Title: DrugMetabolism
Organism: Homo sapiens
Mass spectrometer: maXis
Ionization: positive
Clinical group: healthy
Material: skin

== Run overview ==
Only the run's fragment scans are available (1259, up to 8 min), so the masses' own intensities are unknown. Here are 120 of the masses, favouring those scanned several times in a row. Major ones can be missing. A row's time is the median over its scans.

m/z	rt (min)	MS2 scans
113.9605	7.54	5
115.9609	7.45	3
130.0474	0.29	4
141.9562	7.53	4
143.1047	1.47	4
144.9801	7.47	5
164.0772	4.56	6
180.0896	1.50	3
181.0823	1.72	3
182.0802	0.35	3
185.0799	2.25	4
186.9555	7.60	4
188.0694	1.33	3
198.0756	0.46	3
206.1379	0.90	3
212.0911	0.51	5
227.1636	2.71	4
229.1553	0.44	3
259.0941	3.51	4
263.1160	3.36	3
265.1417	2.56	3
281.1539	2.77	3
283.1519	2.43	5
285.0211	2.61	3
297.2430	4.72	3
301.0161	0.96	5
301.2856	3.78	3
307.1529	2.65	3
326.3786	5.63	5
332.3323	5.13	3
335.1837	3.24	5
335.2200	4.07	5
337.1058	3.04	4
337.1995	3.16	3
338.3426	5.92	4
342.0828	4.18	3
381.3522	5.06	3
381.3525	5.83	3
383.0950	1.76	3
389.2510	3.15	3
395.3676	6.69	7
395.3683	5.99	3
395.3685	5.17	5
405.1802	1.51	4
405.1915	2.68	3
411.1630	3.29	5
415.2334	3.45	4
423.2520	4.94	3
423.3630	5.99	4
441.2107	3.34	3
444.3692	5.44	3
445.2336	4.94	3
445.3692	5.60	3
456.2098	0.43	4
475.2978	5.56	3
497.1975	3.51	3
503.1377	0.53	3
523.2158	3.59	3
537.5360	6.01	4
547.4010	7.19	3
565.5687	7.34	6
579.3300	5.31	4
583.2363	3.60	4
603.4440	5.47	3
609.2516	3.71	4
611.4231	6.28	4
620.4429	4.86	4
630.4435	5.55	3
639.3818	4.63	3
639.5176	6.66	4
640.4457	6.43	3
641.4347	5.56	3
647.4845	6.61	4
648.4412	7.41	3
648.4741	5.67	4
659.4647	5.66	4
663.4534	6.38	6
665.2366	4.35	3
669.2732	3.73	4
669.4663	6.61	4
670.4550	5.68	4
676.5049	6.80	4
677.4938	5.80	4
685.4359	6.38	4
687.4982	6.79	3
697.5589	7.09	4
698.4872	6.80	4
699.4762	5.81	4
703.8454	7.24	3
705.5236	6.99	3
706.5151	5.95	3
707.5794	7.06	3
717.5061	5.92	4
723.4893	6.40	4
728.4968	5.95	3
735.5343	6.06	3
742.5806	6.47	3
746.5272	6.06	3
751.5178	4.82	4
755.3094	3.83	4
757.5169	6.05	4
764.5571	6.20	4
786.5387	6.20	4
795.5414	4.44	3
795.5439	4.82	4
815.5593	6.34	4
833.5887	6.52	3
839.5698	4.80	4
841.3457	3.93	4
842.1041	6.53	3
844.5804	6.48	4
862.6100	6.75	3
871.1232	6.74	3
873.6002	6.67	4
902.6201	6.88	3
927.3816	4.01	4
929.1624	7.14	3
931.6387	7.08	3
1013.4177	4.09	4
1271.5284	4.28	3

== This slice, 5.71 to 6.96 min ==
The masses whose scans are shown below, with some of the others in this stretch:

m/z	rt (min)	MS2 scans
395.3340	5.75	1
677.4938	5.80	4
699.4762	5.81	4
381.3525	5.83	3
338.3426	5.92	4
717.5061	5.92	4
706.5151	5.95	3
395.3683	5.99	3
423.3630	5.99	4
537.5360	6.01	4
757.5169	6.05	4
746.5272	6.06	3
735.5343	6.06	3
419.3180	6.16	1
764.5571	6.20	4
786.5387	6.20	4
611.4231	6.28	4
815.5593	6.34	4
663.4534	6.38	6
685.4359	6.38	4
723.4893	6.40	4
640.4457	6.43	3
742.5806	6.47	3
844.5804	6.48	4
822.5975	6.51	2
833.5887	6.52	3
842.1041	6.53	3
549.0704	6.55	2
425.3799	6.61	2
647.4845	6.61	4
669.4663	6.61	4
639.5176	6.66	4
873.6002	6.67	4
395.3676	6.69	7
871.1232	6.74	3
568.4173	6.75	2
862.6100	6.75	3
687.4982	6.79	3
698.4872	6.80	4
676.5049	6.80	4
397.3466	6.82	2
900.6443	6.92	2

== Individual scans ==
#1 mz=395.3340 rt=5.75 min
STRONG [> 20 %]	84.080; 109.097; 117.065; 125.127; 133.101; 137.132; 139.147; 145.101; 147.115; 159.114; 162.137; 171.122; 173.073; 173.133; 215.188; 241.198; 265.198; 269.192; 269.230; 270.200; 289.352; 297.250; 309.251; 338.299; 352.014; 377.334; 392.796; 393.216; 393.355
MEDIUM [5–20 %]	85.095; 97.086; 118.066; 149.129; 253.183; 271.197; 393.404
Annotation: By mass alone: 139.147 C10H19+, 137.132 C10H17+, 84.080 C5H10N+.

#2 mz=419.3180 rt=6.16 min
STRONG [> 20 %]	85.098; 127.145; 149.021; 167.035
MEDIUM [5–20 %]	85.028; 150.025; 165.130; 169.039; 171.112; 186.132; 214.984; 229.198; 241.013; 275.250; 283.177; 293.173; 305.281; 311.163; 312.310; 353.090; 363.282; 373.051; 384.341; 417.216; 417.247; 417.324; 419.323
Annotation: Ion formula C26H43O4+; adduct and structure open. A better scan would help confirm this.

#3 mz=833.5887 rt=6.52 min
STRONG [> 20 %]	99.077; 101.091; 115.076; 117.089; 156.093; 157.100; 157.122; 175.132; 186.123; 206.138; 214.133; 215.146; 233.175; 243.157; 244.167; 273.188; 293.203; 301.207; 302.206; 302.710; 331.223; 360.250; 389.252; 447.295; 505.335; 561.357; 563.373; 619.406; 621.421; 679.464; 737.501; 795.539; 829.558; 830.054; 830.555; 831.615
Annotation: Best ion formula, uncertain: C48H83NO8P+. The selected precursor is its M+1 isotope peak.

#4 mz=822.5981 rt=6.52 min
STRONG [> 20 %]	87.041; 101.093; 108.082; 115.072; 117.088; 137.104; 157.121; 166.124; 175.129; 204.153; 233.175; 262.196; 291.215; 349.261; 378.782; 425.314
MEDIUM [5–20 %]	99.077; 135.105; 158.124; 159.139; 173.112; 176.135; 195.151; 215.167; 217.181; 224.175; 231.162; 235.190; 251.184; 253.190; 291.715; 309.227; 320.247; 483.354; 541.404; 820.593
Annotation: By mass alone: 159.139 C9H19O2+, 108.082 C7H10N+.

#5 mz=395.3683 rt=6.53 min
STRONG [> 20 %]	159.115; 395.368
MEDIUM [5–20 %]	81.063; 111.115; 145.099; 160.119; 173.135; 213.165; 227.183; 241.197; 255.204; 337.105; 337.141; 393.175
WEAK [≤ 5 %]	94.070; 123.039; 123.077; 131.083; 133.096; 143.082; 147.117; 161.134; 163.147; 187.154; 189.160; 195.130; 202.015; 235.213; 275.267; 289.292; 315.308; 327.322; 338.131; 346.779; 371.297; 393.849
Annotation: Best ion formula, uncertain: C29H47+. A better scan would help confirm this.

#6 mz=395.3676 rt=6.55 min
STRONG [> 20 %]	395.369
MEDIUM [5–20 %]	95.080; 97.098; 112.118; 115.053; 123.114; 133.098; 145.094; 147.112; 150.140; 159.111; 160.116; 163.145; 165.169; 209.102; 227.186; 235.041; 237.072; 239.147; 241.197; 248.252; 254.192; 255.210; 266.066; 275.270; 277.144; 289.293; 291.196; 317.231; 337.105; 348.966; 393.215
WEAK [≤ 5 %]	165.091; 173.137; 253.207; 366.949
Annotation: Best ion formula, uncertain: C29H47+. A better scan would help confirm this.

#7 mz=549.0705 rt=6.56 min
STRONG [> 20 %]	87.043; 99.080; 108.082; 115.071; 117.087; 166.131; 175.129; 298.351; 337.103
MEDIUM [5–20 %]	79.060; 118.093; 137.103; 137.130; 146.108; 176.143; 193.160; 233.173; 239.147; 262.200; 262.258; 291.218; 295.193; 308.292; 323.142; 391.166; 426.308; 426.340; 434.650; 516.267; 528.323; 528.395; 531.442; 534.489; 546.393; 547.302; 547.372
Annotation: By mass alone: 108.082 C7H10N+, 87.043 C4H7O2+.

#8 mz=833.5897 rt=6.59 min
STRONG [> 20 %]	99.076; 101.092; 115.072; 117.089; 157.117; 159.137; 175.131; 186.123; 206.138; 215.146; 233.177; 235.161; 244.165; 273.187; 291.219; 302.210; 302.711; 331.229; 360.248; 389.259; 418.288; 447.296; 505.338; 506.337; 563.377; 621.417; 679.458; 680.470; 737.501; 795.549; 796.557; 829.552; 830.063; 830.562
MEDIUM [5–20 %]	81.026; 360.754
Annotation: A weak lead: PC 40:7, C48H82NO8P, [M+H]+. The selected precursor is its M+1 isotope peak.

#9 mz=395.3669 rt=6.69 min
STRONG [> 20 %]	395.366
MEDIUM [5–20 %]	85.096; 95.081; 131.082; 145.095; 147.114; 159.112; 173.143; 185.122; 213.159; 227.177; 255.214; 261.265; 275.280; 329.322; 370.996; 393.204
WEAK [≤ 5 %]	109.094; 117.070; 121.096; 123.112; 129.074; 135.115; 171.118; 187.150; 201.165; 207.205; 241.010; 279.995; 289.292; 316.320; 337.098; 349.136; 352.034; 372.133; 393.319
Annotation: Best ion formula, uncertain: C29H47+. A better scan would help confirm this.

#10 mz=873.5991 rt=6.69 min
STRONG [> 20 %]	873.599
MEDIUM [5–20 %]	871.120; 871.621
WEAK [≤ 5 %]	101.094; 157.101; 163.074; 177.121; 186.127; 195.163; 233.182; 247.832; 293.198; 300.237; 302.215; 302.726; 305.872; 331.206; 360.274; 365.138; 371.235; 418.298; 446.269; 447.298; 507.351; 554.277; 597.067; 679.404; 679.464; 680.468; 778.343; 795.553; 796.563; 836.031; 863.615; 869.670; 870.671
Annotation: Losses from the precursor: C6H6 to 795.553. By mass alone: 157.101 C12H13+.

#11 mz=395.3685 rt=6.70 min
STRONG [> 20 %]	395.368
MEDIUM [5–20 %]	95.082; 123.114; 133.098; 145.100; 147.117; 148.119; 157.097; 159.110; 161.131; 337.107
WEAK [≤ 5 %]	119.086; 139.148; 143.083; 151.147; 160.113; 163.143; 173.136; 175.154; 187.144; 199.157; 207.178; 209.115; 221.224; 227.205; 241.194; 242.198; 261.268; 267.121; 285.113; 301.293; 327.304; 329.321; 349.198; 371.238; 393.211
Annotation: Losses from the precursor: C5H8 to 327.304. Best ion formula, uncertain: C29H47+. A better scan would help confirm this.

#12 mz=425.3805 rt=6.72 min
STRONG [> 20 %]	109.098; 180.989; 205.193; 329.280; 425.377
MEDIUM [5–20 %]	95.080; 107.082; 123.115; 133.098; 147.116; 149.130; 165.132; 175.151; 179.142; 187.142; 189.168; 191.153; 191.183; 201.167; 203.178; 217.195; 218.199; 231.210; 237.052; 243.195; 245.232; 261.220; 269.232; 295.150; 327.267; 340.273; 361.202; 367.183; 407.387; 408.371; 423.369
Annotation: Best ion formula, uncertain: C30H49O+.

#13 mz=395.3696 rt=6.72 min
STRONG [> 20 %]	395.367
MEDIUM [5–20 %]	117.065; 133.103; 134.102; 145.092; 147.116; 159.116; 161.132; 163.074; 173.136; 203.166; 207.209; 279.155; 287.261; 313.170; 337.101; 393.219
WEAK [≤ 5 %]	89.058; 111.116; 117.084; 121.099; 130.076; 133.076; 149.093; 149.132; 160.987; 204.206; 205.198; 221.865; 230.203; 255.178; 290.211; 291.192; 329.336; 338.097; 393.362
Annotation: Best ion formula, uncertain: C29H47+. A better scan would help confirm this.

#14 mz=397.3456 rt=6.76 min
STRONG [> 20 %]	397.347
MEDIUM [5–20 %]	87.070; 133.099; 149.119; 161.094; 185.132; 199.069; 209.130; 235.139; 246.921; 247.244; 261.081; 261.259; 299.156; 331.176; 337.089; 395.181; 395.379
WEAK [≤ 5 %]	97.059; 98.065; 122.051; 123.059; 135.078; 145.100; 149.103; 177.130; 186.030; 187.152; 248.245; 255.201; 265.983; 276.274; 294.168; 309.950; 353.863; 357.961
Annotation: Best ion formula, uncertain: C28H45O+. A better scan would help confirm this.

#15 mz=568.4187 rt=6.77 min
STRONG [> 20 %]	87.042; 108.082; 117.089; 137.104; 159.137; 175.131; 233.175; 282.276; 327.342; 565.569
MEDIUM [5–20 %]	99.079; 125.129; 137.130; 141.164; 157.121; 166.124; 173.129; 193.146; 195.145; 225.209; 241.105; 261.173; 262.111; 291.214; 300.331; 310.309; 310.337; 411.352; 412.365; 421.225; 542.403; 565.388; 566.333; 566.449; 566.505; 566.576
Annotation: By mass alone: 166.124 C10H16NO+, 141.164 C10H21+.

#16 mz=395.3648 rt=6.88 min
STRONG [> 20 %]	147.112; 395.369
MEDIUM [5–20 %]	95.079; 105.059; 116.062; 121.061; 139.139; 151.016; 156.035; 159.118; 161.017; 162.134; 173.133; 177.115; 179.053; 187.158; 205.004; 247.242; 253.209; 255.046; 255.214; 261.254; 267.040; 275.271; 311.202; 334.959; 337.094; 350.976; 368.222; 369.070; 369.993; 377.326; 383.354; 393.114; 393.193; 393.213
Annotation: Best ion formula, uncertain: C29H47+. A better scan would help confirm this.

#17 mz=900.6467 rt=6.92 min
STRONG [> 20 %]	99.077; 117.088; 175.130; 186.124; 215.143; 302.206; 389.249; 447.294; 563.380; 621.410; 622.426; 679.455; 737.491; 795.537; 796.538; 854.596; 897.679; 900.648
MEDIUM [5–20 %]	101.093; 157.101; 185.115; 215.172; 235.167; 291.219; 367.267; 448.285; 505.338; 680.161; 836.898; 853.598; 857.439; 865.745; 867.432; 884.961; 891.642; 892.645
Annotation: Losses from the precursor: C2H6O to 854.596. By mass alone: 157.101 C12H13+.

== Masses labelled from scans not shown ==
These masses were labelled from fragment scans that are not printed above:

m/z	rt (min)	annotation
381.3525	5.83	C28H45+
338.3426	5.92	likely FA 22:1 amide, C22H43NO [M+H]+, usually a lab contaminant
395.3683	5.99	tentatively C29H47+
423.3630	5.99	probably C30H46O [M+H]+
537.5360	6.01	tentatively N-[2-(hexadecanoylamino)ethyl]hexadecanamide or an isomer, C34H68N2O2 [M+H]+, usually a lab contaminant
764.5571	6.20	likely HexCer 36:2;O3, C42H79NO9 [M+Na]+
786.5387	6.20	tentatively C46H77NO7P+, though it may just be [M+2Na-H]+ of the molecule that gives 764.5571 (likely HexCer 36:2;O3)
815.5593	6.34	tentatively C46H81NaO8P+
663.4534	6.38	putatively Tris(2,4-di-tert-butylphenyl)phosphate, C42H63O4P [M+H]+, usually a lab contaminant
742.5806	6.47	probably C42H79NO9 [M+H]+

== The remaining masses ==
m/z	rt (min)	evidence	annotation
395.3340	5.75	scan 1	unlabelled
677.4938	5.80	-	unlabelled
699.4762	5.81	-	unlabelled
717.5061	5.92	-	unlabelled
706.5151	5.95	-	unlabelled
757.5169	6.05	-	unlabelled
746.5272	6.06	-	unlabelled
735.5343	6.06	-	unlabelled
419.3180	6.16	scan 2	probably C26H43O4+
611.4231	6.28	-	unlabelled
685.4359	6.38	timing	probably [M+Na]+ of the molecule that gives 663.4534 (putatively Tris(2,4-di-tert-butylphenyl)phosphate), usually a lab contaminant
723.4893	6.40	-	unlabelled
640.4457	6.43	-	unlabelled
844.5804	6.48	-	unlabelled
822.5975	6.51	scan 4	unlabelled
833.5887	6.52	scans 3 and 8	perhaps an isotope peak of C48H83NO8P+
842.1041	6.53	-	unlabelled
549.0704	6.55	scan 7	unlabelled
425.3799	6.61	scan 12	tentatively C30H49O+
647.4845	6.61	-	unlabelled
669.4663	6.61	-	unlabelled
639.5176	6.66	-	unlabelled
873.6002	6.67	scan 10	unlabelled
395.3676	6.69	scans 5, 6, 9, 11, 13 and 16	tentatively C29H47+
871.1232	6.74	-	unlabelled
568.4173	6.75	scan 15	unlabelled
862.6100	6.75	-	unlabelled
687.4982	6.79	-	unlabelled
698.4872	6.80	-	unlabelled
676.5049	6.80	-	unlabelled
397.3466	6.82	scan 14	tentatively C28H45O+
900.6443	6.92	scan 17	unlabelled

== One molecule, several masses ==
- At 6.38 min, 2 masses probably come from one molecule, putatively Tris(2,4-di-tert-butylphenyl)phosphate (C42H63O4P), usually a lab contaminant: 663.4534 [M+H]+ and 685.4359 [M+Na]+.